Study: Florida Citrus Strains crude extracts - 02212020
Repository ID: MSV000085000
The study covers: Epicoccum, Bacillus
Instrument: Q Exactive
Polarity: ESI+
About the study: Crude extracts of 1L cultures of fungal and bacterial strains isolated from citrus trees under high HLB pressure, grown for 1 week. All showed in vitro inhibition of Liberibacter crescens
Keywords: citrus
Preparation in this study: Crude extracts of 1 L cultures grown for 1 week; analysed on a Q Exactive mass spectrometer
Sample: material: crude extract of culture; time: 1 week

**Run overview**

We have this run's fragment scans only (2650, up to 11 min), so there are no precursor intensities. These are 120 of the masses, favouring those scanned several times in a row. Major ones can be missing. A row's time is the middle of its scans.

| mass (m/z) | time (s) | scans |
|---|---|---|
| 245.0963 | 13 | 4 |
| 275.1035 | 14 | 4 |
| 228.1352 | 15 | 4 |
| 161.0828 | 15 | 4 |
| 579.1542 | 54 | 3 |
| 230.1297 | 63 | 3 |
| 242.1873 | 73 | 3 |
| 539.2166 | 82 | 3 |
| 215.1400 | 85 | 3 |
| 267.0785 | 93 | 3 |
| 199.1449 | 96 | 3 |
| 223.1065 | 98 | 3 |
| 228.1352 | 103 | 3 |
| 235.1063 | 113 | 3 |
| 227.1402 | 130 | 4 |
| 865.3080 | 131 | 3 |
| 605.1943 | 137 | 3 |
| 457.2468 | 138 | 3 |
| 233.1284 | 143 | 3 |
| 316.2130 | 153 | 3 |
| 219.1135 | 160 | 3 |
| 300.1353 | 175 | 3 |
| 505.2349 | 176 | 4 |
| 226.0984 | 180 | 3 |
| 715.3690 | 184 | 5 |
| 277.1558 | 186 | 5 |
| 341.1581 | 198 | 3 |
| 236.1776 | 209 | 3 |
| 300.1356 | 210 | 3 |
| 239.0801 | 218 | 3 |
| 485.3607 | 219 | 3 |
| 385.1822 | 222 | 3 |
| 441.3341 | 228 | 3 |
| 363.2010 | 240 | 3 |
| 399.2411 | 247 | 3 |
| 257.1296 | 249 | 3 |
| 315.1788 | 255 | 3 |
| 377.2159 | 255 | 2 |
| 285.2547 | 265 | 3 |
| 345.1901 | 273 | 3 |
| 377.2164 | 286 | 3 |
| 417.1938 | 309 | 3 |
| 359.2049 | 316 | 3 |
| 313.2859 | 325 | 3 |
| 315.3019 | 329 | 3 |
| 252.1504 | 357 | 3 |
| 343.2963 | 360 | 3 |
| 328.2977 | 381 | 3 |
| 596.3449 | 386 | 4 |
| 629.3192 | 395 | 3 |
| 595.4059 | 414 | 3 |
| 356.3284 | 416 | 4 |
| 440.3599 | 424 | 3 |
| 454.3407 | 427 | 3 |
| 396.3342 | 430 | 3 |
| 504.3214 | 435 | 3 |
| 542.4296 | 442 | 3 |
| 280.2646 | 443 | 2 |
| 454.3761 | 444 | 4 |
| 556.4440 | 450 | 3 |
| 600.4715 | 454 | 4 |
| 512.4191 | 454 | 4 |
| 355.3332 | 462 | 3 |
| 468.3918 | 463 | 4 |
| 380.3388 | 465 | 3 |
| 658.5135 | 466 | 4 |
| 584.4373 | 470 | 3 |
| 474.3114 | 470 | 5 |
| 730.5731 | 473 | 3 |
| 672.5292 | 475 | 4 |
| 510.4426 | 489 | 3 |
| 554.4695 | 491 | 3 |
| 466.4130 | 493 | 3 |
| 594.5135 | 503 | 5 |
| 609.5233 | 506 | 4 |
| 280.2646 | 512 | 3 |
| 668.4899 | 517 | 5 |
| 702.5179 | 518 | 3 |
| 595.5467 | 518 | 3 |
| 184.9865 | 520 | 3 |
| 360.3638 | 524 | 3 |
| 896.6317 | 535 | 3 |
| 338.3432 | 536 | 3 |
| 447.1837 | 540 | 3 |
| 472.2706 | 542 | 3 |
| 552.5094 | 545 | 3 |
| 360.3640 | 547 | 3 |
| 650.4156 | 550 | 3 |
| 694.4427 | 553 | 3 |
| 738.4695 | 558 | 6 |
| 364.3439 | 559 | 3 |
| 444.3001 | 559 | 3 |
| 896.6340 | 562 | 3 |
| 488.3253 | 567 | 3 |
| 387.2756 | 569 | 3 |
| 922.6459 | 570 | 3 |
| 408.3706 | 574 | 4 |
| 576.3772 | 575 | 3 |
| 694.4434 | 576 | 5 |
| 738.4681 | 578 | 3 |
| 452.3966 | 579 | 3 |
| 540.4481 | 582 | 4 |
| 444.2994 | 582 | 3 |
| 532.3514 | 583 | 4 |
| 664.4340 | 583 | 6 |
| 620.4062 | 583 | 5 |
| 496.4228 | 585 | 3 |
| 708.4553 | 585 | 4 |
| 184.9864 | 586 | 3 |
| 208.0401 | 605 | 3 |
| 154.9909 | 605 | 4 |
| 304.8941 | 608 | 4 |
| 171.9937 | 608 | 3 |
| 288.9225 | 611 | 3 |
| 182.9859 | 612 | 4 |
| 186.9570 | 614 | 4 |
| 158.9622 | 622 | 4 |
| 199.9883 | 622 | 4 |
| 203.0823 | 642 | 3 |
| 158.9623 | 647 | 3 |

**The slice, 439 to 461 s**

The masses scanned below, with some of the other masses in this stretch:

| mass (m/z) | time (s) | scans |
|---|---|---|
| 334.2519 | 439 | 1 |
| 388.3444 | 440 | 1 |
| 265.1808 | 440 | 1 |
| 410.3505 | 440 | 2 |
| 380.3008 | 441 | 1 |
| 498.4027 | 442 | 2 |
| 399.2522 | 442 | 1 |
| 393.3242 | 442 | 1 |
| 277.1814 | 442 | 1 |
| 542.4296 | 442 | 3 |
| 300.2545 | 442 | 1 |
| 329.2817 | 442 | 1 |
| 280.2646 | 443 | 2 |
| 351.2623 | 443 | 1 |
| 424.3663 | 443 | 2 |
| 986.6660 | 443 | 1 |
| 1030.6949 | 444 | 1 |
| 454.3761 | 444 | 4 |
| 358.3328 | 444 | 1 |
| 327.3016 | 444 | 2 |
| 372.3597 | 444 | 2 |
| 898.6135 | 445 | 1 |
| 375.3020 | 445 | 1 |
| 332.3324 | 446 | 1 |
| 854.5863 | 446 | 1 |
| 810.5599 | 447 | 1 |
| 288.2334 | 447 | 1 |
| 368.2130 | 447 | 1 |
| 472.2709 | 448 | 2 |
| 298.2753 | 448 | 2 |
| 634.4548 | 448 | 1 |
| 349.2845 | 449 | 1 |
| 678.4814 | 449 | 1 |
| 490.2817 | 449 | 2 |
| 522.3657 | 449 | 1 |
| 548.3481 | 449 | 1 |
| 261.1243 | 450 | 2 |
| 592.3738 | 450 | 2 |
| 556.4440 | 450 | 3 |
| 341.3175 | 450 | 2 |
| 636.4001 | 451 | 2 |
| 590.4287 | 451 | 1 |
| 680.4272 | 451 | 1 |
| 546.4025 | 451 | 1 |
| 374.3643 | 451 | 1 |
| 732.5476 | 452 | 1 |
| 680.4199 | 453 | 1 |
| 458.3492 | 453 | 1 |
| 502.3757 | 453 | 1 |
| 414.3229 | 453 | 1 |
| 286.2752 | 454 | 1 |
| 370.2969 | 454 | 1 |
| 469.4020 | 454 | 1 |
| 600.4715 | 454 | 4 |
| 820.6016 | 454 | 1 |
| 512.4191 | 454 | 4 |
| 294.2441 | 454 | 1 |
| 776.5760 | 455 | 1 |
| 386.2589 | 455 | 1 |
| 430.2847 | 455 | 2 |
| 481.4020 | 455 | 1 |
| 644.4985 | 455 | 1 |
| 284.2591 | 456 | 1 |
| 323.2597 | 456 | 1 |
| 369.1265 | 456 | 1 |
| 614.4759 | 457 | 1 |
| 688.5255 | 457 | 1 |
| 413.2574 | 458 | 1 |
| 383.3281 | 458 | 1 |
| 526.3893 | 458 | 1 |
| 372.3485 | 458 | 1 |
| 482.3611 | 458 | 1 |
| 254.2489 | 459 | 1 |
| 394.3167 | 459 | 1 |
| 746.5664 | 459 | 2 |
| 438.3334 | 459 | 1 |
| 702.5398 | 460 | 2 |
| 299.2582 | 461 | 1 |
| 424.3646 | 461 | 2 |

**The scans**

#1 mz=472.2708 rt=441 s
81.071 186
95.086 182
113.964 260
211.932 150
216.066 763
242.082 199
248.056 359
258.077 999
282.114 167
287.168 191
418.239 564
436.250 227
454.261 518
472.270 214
Composition C27H38NO6+; not identified further. (p = 1.00).
Peaks: 81.071 C6H9+; 95.086 C7H11+; 216.066 C12H10NO3+; 242.082 C14H12NO3+; 248.056 C12H10NO5+; 258.077 C14H12NO4+; 282.114 C17H16NO3+; 418.239 C27H32NO3+ loss of 3 H2O; 436.250 C27H34NO4+ loss of 2 H2O; 454.261 C27H36NO5+ loss of H2O; 472.270 precursor

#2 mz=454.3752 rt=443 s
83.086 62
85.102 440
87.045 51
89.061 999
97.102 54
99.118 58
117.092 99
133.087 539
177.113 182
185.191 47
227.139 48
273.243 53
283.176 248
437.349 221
[M+NH4]+ of C23H48O7; a weak lead is CCCCCCCCCCCOCCOCCOCCOCCOCCOCCO or something close to it. (p = 0.64). Class: Organooxygen compounds.
Peaks: 83.086 C6H11+; 85.102 C6H13+; 87.045 C4H7O2+; 89.061 C4H9O2+; 97.102 C7H13+; 99.118 C7H15+; 117.092 C6H13O2+; 133.087 C6H13O3+; 177.113 C8H17O4+; 185.191 C12H25O+; 283.176 C12H27O7+; 437.349 C23H49O7+ loss of NH3

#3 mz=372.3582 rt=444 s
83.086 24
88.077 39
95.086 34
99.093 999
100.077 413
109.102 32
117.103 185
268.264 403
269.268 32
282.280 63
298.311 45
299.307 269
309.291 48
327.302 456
Tentative composition C21H46N3O2+. (p = 0.65).
Peaks: 99.093 C5H11N2+; 100.077 C5H10NO+; 117.103 C5H13N2O+; 268.264 C17H34NO+; 282.280 C18H36NO+ loss of C3H10N2O; 298.311 C19H40NO+ loss of C2H6N2O; 299.307 C18H39N2O+ loss of C3H7NO; 309.291 C19H37N2O+; 327.302 C19H39N2O2+ loss of C2H7N

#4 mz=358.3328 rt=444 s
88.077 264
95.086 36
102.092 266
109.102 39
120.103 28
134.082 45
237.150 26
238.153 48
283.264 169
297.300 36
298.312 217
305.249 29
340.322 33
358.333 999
Composition C21H44NO3+; not identified further. (p = 0.98).
Peaks: 95.086 C7H11+; 109.102 C8H13+; 283.264 C18H35O2+ loss of C3H9NO; 298.312 C19H40NO+ loss of C2H4O2; 340.322 C21H42NO2+ loss of H2O; 358.333 precursor

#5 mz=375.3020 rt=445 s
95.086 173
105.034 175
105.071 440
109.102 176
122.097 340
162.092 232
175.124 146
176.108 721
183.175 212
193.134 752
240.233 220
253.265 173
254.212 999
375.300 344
Tentative composition C23H39N2O2+. (p = 0.60).
Peaks: 95.086 C7H11+; 105.034 C7H5O+; 105.071 C8H9+; 109.102 C8H13+; 122.097 C8H12N+; 162.092 C10H12NO+; 175.124 C11H15N2+; 176.108 C11H14NO+; 183.175 C12H23O+; 193.134 C11H17N2O+; 240.233 C15H30NO+; 253.265 C16H33N2+; 254.212 C15H28NO2+; 375.300 precursor

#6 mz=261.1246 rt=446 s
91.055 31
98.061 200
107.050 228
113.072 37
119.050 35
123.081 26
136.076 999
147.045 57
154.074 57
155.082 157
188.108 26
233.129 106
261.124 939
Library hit: cyclo(tyrosyl-prolyl); C14H16N2O3; [M+H]+; O=C1NC(Cc2ccc(O)cc2)C(=O)N2CCCC12. Regioisomers cannot be ruled out by MS2.
Peaks: 98.061 C5H8NO+; 107.050 C7H7O+ hydroxybenzyl; 113.072 C5H9N2O+; 119.050 C8H7O+; 136.076 C8H10NO+ tyrosine immonium; 147.045 C9H7O2+; 155.082 C7H11N2O2+ (*C1NC(=O)C2CCCN2C1=O); 188.108 C12H14NO+ loss of C2H3NO2; 233.129 C13H17N2O2+ loss of CO; 261.124 precursor

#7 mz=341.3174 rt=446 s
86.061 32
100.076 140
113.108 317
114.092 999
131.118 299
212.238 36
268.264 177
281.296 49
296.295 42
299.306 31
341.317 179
Ion C20H41N2O2+, likely [M+H]+ of C20H40N2O2; structure open. (p = 0.94). Class: Carboximidic acids and derivatives.
Peaks: 100.076 C5H10NO+; 113.108 C6H13N2+; 114.092 C6H12NO+; 131.118 C6H15N2O+; 268.264 C17H34NO+ loss of C3H7NO; 281.296 C18H37N2+ loss of C2H4O2; 296.295 C19H38NO+ loss of CH3NO; 341.317 precursor
Possible structures for C20H40N2O2 [M+H]+ (probability): 9% N-Acetyl-Myristoyl-Putrescine, CCCCCCCCCCCCCC(=O)NCCCCNC(C)=O (in silico); 91% not listed

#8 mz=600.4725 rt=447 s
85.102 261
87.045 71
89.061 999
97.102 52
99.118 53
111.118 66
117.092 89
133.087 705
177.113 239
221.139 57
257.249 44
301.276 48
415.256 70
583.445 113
Ion C30H66NO10+, likely [M+NH4]+ of C30H62O10; structure open. (p = 0.96). Class: Organooxygen compounds.
Peaks: 85.102 C6H13+; 87.045 C4H7O2+; 89.061 C4H9O2+; 97.102 C7H13+; 99.118 C7H15+; 111.118 C8H15+; 117.092 C6H13O2+; 133.087 C6H13O3+; 177.113 C8H17O4+; 221.139 C10H21O5+; 257.249 C16H33O2+; 301.276 C18H37O3+; 415.256 C18H39O10+; 583.445 C30H63O10+ loss of NH3
Possible structures for C30H62O10 [M+NH4]+ (probability): 51% CCCCCCCCCCOCC(C)OCC(C)OCCOCCOCCOCCOCCOCCOCCO; 3% Polidocanol, CCCCCCCCCCCCOCCOCCOCCOCCOCCOCCOCCOCCOCCO; 46% not listed

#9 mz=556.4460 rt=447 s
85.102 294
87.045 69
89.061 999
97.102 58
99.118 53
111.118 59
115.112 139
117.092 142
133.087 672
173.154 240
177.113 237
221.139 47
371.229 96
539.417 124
Composition C28H62NO9+; not identified further. (p = 1.00). Class: Organooxygen compounds.
Peaks: 85.102 C6H13+; 87.045 C4H7O2+; 89.061 C4H9O2+; 97.102 C7H13+; 99.118 C7H15+; 111.118 C8H15+; 115.112 C7H15O+; 117.092 C6H13O2+; 133.087 C6H13O3+; 173.154 C10H21O2+; 177.113 C8H17O4+; 221.139 C10H21O5+; 371.229 C16H35O9+; 539.417 C28H59O9+ loss of NH3

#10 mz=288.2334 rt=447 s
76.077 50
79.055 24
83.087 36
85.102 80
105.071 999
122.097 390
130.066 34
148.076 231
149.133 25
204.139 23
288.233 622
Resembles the [M+H-H2O]+ spectrum of 3-hydroxynonanoyl phenethylamine (CCCCCCC(O)CC(=O)NCCc1ccccc1, m/z 260.2009); the precursor differs by +C2H4. (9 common, 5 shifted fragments) That gives C19H30NO+. Likely change: C2H4 more (chain two carbons longer, or two methyls).
Peaks: 79.055 C6H7+; 83.087 C6H11+; 85.102 C6H13+; 105.071 C8H9+; 122.097 C8H12N+; 130.066 C9H8N+; 148.076 C9H10NO+; 149.133 C11H17+; 204.139 C13H18NO+ loss of C6H12; 288.233 precursor

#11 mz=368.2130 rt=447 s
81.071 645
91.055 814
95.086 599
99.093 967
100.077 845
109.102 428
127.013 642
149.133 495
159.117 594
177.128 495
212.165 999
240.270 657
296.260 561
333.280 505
Low-mass fragments fit 159.117 C12H15+, 149.133 C11H17+, 109.102 C8H13+, 100.077 C5H10NO+, 99.093 C5H11N2+, 95.086 C7H11+, 91.055 C7H7+, 81.071 C6H9+. Candidate ion formulas, none certain: C17H30N5O2S+, score 0.09.

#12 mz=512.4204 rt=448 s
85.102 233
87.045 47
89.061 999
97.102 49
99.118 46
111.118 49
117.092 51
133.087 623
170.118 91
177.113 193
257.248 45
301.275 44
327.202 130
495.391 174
Ion C26H58NO8+, likely [M+NH4]+ of C26H54O8; structure open. (p = 0.99). Class: Organooxygen compounds.
Peaks: 85.102 C6H13+; 87.045 C4H7O2+; 89.061 C4H9O2+; 97.102 C7H13+; 99.118 C7H15+; 111.118 C8H15+; 117.092 C6H13O2+; 133.087 C6H13O3+; 170.118 C9H16NO2+; 177.113 C8H17O4+; 257.248 C16H33O2+; 327.202 C14H31O8+; 495.391 C26H55O8+ loss of NH3

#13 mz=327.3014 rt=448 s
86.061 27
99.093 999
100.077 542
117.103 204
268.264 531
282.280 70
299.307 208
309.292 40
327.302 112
Composition C19H39N2O2+; not identified further. (p = 1.00).
Peaks: 99.093 C5H11N2+; 100.077 C5H10NO+; 117.103 C5H13N2O+; 268.264 C17H34NO+ loss of C2H5NO; 282.280 C18H36NO+ loss of CH3NO; 299.307 C18H39N2O+ loss of CO; 309.292 C19H37N2O+ loss of H2O; 327.302 precursor

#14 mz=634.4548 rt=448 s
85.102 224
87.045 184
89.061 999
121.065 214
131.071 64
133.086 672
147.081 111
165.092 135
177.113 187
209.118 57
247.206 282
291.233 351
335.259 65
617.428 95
C33H60O10, seen as [M+NH4]+. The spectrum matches Nonoxynol-9, CCCCCCCCCc1ccc(OCCOCCOCCOCCOCCOCCOCCOCCOCCO)cc1 (MSI level 2).
Peaks: 85.102 C6H13+ (*CCCCCC); 87.045 C4H7O2+; 89.061 C4H9O2+ (*CCOCCO); 121.065 C8H9O+; 131.071 C6H11O3+; 133.086 C6H13O3+ (*CCOCCOCCO); 147.081 C10H11O+; 165.092 C10H13O2+; 177.113 C8H17O4+ (*CCOCCOCCOCCO); 209.118 C12H17O3+; 247.206 C17H27O+ (*CCOc1ccc(CCCCCCCCC)cc1); 291.233 C19H31O2+ (*CCOCCOc1ccc(CCCCCCCCC)cc1); 335.259 C21H35O3+ (*CCOCCOCCOc1ccc(CCCCCCCCC)cc1); 617.428 C33H61O10+ loss of NH3

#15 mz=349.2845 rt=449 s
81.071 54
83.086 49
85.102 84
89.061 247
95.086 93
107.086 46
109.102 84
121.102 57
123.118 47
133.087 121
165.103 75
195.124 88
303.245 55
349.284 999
Ion C19H38N2NaO2+, likely [M+Na]+ of C19H38N2O2; structure open. Another ion of the same compound would help confirm this. (p = 0.87).
Peaks: 81.071 C6H9+; 83.086 C6H11+; 85.102 C6H13+; 95.086 C7H11+; 107.086 C8H11+; 109.102 C8H13+; 121.102 C9H13+; 123.118 C9H15+; 349.284 precursor

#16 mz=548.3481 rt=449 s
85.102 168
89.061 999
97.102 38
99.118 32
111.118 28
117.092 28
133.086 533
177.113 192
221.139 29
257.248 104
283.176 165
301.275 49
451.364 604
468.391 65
[M+NH4]+ of C24H50O10S; a weak lead is CCCCCCCCCCCCOCCOCCOCCOCCOCCOCCOS(=O)(=O)O or something close to it. (p = 0.70). Class: Organic sulfuric acids and derivatives.
Peaks: 85.102 C6H13+; 89.061 C4H9O2+; 133.086 C6H13O3+; 177.113 C8H17O4+; 257.248 C16H33O2+; 283.176 C12H27O7+; 301.275 C18H37O3+; 451.364 C24H51O7+ loss of H3NO3S

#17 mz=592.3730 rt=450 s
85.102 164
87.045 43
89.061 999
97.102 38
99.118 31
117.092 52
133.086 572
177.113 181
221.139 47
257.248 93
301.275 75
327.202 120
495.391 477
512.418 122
[M+NH4]+ of C26H54O11S; a weak lead is CCCCCCCCCCCCOCCOCCOCCOCCOCCOCCOCCOS(=O)(=O)O or something close to it. (p = 0.52). Class: Organic sulfuric acids and derivatives.
Peaks: 85.102 C6H13+; 87.045 C4H7O2+; 89.061 C4H9O2+; 117.092 C6H13O2+; 133.086 C6H13O3+; 177.113 C8H17O4+; 221.139 C10H21O5+; 257.248 C16H33O2+; 301.275 C18H37O3+; 327.202 C14H31O8+; 495.391 C26H55O8+ loss of H3NO3S
Possible structures for C26H54O11S [M+NH4]+ (probability): 35% CCCCCCCCCCCCOCCOCCOCCOCCOCCOCCOCCOS(=O)(=O)O; 65% not listed

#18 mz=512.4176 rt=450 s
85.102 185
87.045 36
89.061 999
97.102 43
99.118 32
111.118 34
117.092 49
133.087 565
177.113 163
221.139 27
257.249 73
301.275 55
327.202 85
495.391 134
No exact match. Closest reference: Polidocanol, CCCCCCCCCCCCOCCOCCOCCOCCOCCOCCOCCOCCOCCO ([M+NH4]+ 600.4681), shifted by -88.0524 (-C4H8O2). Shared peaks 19, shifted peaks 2. Ion C26H58NO8+, neutral C26H54O8. The link is tentative.
Peaks: 85.102 C6H13+; 87.045 C4H7O2+; 89.061 C4H9O2+; 97.102 C7H13+; 99.118 C7H15+; 111.118 C8H15+; 117.092 C6H13O2+; 133.087 C6H13O3+; 177.113 C8H17O4+; 221.139 C10H21O5+; 257.249 C16H33O2+; 327.202 C14H31O8+; 495.391 C26H55O8+ loss of NH3

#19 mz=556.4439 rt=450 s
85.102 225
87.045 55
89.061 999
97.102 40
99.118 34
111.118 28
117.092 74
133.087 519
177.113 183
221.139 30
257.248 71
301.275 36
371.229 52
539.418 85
Composition C28H62NO9+; not identified further. (p = 1.00). Class: Organooxygen compounds.
Peaks: 85.102 C6H13+; 87.045 C4H7O2+; 89.061 C4H9O2+; 97.102 C7H13+; 117.092 C6H13O2+; 133.087 C6H13O3+; 177.113 C8H17O4+; 257.248 C16H33O2+; 371.229 C16H35O9+; 539.418 C28H59O9+ loss of NH3

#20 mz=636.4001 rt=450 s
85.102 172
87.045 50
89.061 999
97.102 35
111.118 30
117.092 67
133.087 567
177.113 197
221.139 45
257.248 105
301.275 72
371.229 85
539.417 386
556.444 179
[M+NH4]+ of C28H58O12S; a weak lead is CCCCCCCCCCCCOCCOCCOCCOCCOCCOCCOCCOCCOS(=O)(=O)O or something close to it. (p = 0.52). Class: Organic sulfuric acids and derivatives.
Peaks: 85.102 C6H13+; 87.045 C4H7O2+; 89.061 C4H9O2+; 117.092 C6H13O2+; 133.087 C6H13O3+; 177.113 C8H17O4+; 221.139 C10H21O5+; 257.248 C16H33O2+; 301.275 C18H37O3+; 371.229 C16H35O9+; 539.417 C28H59O9+ loss of H3NO3S
Possible structures for C28H58O12S [M+NH4]+ (probability): 42% CCCCCCCCCCCCOCCOCCOCCOCCOCCOCCOCCOCCOS(=O)(=O)O; 58% not listed

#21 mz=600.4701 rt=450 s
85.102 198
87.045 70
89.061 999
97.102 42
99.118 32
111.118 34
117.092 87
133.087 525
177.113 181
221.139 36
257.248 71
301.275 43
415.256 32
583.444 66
Composition C30H66NO10+; not identified further. (p = 1.00).
Peaks: 85.102 C6H13+; 87.045 C4H7O2+; 89.061 C4H9O2+; 97.102 C7H13+; 117.092 C6H13O2+; 133.087 C6H13O3+; 177.113 C8H17O4+; 257.248 C16H33O2+; 301.275 C18H37O3+; 583.444 C30H63O10+ loss of NH3

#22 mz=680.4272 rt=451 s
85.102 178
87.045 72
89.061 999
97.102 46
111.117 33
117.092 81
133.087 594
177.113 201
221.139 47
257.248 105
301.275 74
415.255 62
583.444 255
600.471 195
[M+NH4]+ of C30H62O13S; a weak lead is CCCCCCCCCCCCOCCOCCOCCOCCOCCOCCOCCOCCOCCOS(=O)(=O)O or something close to it. (p = 0.54). Class: Organic sulfuric acids and derivatives.
Peaks: 85.102 C6H13+; 87.045 C4H7O2+; 89.061 C4H9O2+; 97.102 C7H13+; 117.092 C6H13O2+; 133.087 C6H13O3+; 177.113 C8H17O4+; 221.139 C10H21O5+; 257.248 C16H33O2+; 301.275 C18H37O3+; 415.255 C18H39O10+; 583.444 C30H63O10+ loss of H3NO3S

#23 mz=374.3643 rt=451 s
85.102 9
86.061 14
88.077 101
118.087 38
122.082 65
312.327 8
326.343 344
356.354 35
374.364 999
[M+H]+ of C22H47NO3; a weak lead is N,N-bis(2-hydroxyethyl)octadecan-1-amine oxide, CCCCCCCCCCCCCCCCCC[N+]([O-])(CCO)CCO or something close to it. (p = 0.65). Class: Organonitrogen compounds.
Peaks: 86.061 C4H8NO+; 88.077 C4H10NO+; 118.087 C5H12NO2+; 122.082 C4H12NO3+; 326.343 C21H44NO+ loss of CH4O2; 356.354 C22H46NO2+ loss of H2O; 374.364 precursor

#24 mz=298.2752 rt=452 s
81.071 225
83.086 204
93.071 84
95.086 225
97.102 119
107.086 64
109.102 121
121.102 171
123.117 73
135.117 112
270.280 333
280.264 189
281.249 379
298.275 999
Tentatively the lipid NAE 16:1 (C18H35NO2, [M+H]+). (p = 0.93).
Peaks: 81.071 C6H9+; 83.086 C6H11+; 93.071 C7H9+; 95.086 C7H11+; 97.102 C7H13+; 107.086 C8H11+; 109.102 C8H13+; 121.102 C9H13+; 123.117 C9H15+; 135.117 C10H15+; 270.280 C17H36NO+ loss of CO; 280.264 C18H34NO+ loss of H2O; 281.249 C18H33O2+ loss of NH3; 298.275 precursor

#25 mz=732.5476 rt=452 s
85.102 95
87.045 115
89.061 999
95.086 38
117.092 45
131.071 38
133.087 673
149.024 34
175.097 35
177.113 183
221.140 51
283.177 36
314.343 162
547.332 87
[M+NH4]+ of C36H74O13; a weak lead is CCCCCCCCCCCCOCCOCCOCCOCCOCCOCCOCCOCCOCCOCCOCCOCCO or something close to it. (p = 0.52). Class: Organooxygen compounds.
Peaks: 85.102 C6H13+; 87.045 C4H7O2+; 89.061 C4H9O2+; 117.092 C6H13O2+; 133.087 C6H13O3+; 177.113 C8H17O4+; 221.140 C10H21O5+; 314.343 C20H44NO+

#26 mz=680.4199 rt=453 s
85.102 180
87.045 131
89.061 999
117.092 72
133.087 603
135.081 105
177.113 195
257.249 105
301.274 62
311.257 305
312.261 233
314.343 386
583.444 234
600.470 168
Low-mass fragments fit 135.081 C9H11O+, 133.087 C6H13O3+, 117.092 C6H13O2+, 89.061 C4H9O2+, 87.045 C4H7O2+, 85.102 C6H13+.

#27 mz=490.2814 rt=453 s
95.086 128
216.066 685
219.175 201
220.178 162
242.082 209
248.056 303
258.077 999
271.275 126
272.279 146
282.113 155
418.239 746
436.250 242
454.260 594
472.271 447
Composition C27H40NO7+; not identified further. (p = 0.99).
Peaks: 95.086 C7H11+; 216.066 C12H10NO3+; 219.175 C15H23O+; 242.082 C14H12NO3+; 248.056 C12H10NO5+; 258.077 C14H12NO4+; 418.239 C27H32NO3+; 436.250 C27H34NO4+ loss of 3 H2O; 454.260 C27H36NO5+ loss of 2 H2O; 472.271 C27H38NO6+ loss of H2O

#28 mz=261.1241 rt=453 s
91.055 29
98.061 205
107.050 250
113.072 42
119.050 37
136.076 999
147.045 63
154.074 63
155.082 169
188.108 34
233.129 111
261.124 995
[M+H]+, C14H16N2O3, O=C1NC(Cc2ccc(O)cc2)C(=O)N2CCCC12, cyclo(tyrosyl-prolyl) [level 2]. Belongs to Organic acids and derivatives / Carboxylic acids and derivatives.
Peaks: 98.061 C5H8NO+; 107.050 C7H7O+ hydroxybenzyl; 113.072 C5H9N2O+; 119.050 C8H7O+; 136.076 C8H10NO+ tyrosine immonium; 147.045 C9H7O2+; 155.082 C7H11N2O2+ (*C1NC(=O)C2CCCN2C1=O); 188.108 C12H14NO+ loss of C2H3NO2; 233.129 C13H17N2O2+ loss of CO; 261.124 precursor

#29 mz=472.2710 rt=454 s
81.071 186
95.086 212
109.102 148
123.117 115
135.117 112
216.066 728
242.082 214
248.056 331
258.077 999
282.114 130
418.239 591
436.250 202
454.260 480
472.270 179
Composition C27H38NO6+; not identified further. (p = 1.00).
Peaks: 81.071 C6H9+; 95.086 C7H11+; 109.102 C8H13+; 123.117 C9H15+; 135.117 C10H15+; 216.066 C12H10NO3+; 242.082 C14H12NO3+; 248.056 C12H10NO5+; 258.077 C14H12NO4+; 282.114 C17H16NO3+; 418.239 C27H32NO3+ loss of 3 H2O; 436.250 C27H34NO4+ loss of 2 H2O; 454.260 C27H36NO5+ loss of H2O; 472.270 precursor

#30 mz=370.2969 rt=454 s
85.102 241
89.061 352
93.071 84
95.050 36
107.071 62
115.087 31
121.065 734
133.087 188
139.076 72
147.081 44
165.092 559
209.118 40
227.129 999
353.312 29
Ion C21H40NO4+, likely [M+NH4]+ of C21H36O4; structure open. (p = 0.99). Class: Phenol ethers.
Peaks: 85.102 C6H13+; 93.071 C7H9+; 107.071 C4H11O3+; 121.065 C8H9O+; 139.076 C8H11O2+; 147.081 C10H11O+; 165.092 C10H13O2+; 227.129 C12H19O4+
Possible structures for C21H36O4 [M+NH4]+ (probability): 29% CCCCCCC(C)(C)c1ccc(OCCOCCOCCO)cc1; 71% not listed

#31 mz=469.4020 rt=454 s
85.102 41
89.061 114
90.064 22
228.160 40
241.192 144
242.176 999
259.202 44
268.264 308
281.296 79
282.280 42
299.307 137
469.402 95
Ion C27H53N2O4+, likely [M+H]+ of C27H52N2O4; structure open. (p = 0.97). Class: Fatty Acyls.
Peaks: 85.102 C6H13+; 241.192 C13H25N2O2+; 242.176 C13H24NO3+; 259.202 C13H27N2O3+; 268.264 C17H34NO+; 281.296 C18H37N2+; 282.280 C18H36NO+; 299.307 C18H39N2O+; 469.402 precursor
Possible structures for C27H52N2O4 [M+H]+ (probability): 11% CCCCCCCCCCCCCC(=O)NCCCN(C)C(=O)CCCCCCCC(=O)O (in silico); 89% not listed

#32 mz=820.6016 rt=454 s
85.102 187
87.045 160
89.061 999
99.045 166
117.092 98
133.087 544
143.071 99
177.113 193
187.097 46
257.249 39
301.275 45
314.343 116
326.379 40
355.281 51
Ion C40H86NO15+, likely [M+NH4]+ of C40H82O15; structure open. (p = 0.83).
Peaks: 85.102 C6H13+; 87.045 C4H7O2+; 89.061 C4H9O2+; 99.045 C5H7O2+; 117.092 C6H13O2+; 133.087 C6H13O3+; 143.071 C7H11O3+; 177.113 C8H17O4+; 187.097 C9H15O4+; 301.275 C18H37O3+; 314.343 C20H44NO+

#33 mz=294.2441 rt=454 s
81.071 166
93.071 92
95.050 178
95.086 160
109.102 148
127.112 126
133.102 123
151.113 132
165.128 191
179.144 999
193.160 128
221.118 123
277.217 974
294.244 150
Composition C18H32NO2+; not identified further. (p = 1.00).
Peaks: 81.071 C6H9+; 93.071 C7H9+; 95.050 C6H7O+; 95.086 C7H11+; 109.102 C8H13+; 127.112 C8H15O+; 133.102 C10H13+; 151.113 C10H15O+; 165.128 C11H17O+; 179.144 C12H19O+; 193.160 C13H21O+; 277.217 C18H29O2+ loss of NH3; 294.244 precursor

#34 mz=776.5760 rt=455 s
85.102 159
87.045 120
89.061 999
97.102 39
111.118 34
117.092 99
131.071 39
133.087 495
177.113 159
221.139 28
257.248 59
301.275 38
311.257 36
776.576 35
Ion C38H82NO14+, likely [M+NH4]+ of C38H78O14; structure open. (p = 0.91). Class: Organooxygen compounds.
Peaks: 85.102 C6H13+; 87.045 C4H7O2+; 89.061 C4H9O2+; 117.092 C6H13O2+; 133.087 C6H13O3+; 177.113 C8H17O4+; 257.248 C16H33O2+; 776.576 precursor

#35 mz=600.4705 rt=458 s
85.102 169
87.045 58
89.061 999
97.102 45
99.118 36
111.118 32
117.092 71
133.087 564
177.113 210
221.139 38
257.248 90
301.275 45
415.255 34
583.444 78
Ion C30H66NO10+, likely [M+NH4]+ of C30H62O10; structure open. (p = 0.97).
Peaks: 85.102 C6H13+; 87.045 C4H7O2+; 89.061 C4H9O2+; 97.102 C7H13+; 117.092 C6H13O2+; 133.087 C6H13O3+; 177.113 C8H17O4+; 257.248 C16H33O2+; 301.275 C18H37O3+; 583.444 C30H63O10+ loss of NH3
Possible structures for C30H62O10 [M+NH4]+ (probability): 51% CCCCCCCCCCOCC(C)OCC(C)OCCOCCOCCOCCOCCOCCOCCO; 3% Polidocanol, CCCCCCCCCCCCOCCOCCOCCOCCOCCOCCOCCOCCOCCO; 46% not listed

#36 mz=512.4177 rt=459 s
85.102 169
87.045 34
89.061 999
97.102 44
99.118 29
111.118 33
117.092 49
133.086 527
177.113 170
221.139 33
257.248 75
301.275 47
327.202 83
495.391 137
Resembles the [M+NH4]+ spectrum of Polidocanol (CCCCCCCCCCCCOCCOCCOCCOCCOCCOCCOCCOCCOCCO, m/z 600.4681); the precursor differs by -C4H8O2. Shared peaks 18, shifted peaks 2. So [M+NH4]+ of C26H54O8. Treat the relationship as a lead only.
Peaks: 85.102 C6H13+; 87.045 C4H7O2+; 89.061 C4H9O2+; 97.102 C7H13+; 99.118 C7H15+; 111.118 C8H15+; 117.092 C6H13O2+; 133.086 C6H13O3+; 177.113 C8H17O4+; 221.139 C10H21O5+; 257.248 C16H33O2+; 327.202 C14H31O8+; 495.391 C26H55O8+ loss of NH3

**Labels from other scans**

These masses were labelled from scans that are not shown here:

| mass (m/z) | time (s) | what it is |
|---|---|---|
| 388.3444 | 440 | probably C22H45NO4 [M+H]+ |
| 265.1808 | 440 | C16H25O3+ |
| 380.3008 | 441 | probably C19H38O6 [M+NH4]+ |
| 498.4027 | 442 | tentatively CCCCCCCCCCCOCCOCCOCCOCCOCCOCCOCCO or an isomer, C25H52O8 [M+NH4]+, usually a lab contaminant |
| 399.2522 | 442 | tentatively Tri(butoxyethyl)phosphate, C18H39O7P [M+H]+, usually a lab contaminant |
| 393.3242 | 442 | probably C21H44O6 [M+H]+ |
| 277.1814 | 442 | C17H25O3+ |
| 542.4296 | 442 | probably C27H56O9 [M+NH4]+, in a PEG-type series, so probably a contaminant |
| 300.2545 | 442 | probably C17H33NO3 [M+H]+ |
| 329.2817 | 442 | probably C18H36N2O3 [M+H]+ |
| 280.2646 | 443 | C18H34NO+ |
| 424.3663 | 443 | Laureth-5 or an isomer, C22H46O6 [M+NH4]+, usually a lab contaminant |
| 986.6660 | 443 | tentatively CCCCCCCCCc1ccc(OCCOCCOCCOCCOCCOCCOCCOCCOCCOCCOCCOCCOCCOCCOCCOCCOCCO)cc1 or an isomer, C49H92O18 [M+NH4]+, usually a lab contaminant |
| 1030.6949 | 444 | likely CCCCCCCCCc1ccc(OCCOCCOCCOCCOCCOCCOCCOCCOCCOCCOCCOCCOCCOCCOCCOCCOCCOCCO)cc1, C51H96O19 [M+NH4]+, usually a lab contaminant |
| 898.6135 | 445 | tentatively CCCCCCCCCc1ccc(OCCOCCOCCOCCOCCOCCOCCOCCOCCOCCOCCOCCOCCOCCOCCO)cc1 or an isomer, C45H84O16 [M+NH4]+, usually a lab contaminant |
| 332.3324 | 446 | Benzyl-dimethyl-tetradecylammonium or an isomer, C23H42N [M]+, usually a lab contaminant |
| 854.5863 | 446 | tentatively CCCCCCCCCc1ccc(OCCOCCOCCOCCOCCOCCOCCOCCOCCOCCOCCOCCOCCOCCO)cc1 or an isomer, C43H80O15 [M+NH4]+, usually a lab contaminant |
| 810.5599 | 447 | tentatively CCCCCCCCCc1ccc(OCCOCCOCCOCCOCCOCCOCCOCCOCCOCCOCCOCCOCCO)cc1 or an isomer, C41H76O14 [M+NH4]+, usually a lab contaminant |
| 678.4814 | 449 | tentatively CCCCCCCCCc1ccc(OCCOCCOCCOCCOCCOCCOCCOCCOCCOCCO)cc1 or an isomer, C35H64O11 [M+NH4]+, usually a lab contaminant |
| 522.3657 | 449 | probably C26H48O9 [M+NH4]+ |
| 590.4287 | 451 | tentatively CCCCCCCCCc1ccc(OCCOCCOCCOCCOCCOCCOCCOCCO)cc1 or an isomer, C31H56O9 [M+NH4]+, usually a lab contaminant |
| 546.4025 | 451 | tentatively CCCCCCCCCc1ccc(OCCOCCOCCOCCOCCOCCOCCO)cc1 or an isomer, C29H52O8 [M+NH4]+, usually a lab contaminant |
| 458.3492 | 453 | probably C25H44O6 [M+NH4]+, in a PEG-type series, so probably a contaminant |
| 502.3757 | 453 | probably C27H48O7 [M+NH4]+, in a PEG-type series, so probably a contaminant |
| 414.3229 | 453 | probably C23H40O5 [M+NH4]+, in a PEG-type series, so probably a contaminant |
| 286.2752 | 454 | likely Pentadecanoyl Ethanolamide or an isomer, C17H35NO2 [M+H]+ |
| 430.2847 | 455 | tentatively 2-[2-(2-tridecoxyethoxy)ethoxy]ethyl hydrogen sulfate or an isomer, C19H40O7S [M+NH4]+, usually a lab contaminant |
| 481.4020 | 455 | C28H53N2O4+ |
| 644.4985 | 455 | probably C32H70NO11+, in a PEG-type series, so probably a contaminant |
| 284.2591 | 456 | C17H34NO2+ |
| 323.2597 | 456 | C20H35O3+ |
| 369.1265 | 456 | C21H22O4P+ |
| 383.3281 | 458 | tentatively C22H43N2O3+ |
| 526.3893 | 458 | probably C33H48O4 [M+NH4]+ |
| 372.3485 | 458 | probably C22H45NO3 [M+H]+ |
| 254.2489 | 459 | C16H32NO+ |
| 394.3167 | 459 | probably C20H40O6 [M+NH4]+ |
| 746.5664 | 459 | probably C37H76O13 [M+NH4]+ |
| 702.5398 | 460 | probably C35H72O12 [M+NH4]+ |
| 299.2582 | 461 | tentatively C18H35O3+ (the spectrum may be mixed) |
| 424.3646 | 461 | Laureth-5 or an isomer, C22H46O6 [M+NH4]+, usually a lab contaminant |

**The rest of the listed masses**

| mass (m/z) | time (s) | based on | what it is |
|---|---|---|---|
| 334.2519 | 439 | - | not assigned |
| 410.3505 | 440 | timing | probably [M+NH4]+ of the molecule that gives 393.3242 (C21H44O6) |
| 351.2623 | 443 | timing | probably [M+Na]+ of the molecule that gives 329.2817 (C18H36N2O3) |
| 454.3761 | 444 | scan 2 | tentatively CCCCCCCCCCCOCCOCCOCCOCCOCCOCCO or an isomer, C23H48O7 [M+NH4]+, usually a lab contaminant |
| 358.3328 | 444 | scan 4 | C21H44NO3+ |
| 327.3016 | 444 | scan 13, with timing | probably [M+H]+ of the molecule that gives 349.2845 (C19H38N2O2) |
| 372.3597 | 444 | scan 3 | tentatively C21H46N3O2+ |
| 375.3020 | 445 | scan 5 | tentatively C23H39N2O2+ |
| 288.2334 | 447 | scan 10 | C19H30NO+ |
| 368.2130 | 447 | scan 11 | not assigned |
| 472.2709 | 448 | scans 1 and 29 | C27H38NO6+ |
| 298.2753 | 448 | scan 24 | tentatively NAE 16:1, C18H35NO2 [M+H]+ |
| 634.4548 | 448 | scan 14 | putatively Nonoxynol-9, C33H60O10 [M+NH4]+, usually a lab contaminant |
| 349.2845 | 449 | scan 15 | probably C19H38N2O2 [M+Na]+ |
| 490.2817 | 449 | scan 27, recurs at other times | C27H40NO7+ (perhaps background, or a peak's tail) |
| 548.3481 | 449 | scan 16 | tentatively CCCCCCCCCCCCOCCOCCOCCOCCOCCOCCOS(=O)(=O)O or an isomer, C24H50O10S [M+NH4]+, usually a lab contaminant |
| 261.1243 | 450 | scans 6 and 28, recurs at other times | putatively cyclo(tyrosyl-prolyl), C14H16N2O3 [M+H]+ (perhaps background, or a peak's tail) |
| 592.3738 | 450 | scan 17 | tentatively CCCCCCCCCCCCOCCOCCOCCOCCOCCOCCOCCOS(=O)(=O)O or an isomer, C26H54O11S [M+NH4]+, usually a lab contaminant |
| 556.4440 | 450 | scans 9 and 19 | C28H62NO9+, in a PEG-type series, so probably a contaminant |
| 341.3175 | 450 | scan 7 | probably C20H40N2O2 [M+H]+ |
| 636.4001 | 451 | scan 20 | tentatively CCCCCCCCCCCCOCCOCCOCCOCCOCCOCCOCCOCCOS(=O)(=O)O or an isomer, C28H58O12S [M+NH4]+, usually a lab contaminant |
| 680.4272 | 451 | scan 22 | tentatively CCCCCCCCCCCCOCCOCCOCCOCCOCCOCCOCCOCCOCCOS(=O)(=O)O or an isomer, C30H62O13S [M+NH4]+, usually a lab contaminant |
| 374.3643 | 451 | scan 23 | tentatively N,N-bis(2-hydroxyethyl)octadecan-1-amine oxide or an isomer, C22H47NO3 [M+H]+, usually a lab contaminant |
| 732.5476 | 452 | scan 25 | tentatively CCCCCCCCCCCCOCCOCCOCCOCCOCCOCCOCCOCCOCCOCCOCCOCCO or an isomer, C36H74O13 [M+NH4]+, usually a lab contaminant |
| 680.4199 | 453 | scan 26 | not assigned |
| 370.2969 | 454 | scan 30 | probably C21H36O4 [M+NH4]+, in a PEG-type series, so probably a contaminant |
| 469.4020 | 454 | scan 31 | probably C27H52N2O4 [M+H]+ |
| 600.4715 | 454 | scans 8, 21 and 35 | probably C30H62O10 [M+NH4]+, in a PEG-type series, so probably a contaminant |
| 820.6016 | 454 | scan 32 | probably C40H82O15 [M+NH4]+ |
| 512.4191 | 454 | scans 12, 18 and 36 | probably C26H54O8 [M+NH4]+, in a PEG-type series, so probably a contaminant |
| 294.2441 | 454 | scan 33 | C18H32NO2+ |
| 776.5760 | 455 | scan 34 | probably C38H78O14 [M+NH4]+ |
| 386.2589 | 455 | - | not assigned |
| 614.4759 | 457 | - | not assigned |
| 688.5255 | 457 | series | probably an ethoxylated polymer, in a series 44.026 Da apart in neutral mass |
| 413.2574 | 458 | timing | probably [M+H]+ of the molecule that gives 430.2847 (C19H40O7S), usually a lab contaminant |
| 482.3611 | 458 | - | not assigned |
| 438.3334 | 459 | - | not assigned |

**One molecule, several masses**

- At 442 s, 2 masses probably come from one molecule, C21H44O6: 393.3242 [M+H]+ and 410.3505 [M+NH4]+.
- At 442 s, 2 masses probably come from one molecule, C18H36N2O3: 329.2817 [M+H]+ and 351.2623 [M+Na]+.
- At 449 s, 2 masses probably come from one molecule, C19H38N2O2: 349.2845 [M+Na]+ and 327.3016 [M+H]+.
- At 455 s, 2 masses probably come from one molecule, tentatively 2-[2-(2-tridecoxyethoxy)ethoxy]ethyl hydrogen sulfate or an isomer (C19H40O7S), usually a lab contaminant: 430.2847 [M+NH4]+ and 413.2574 [M+H]+.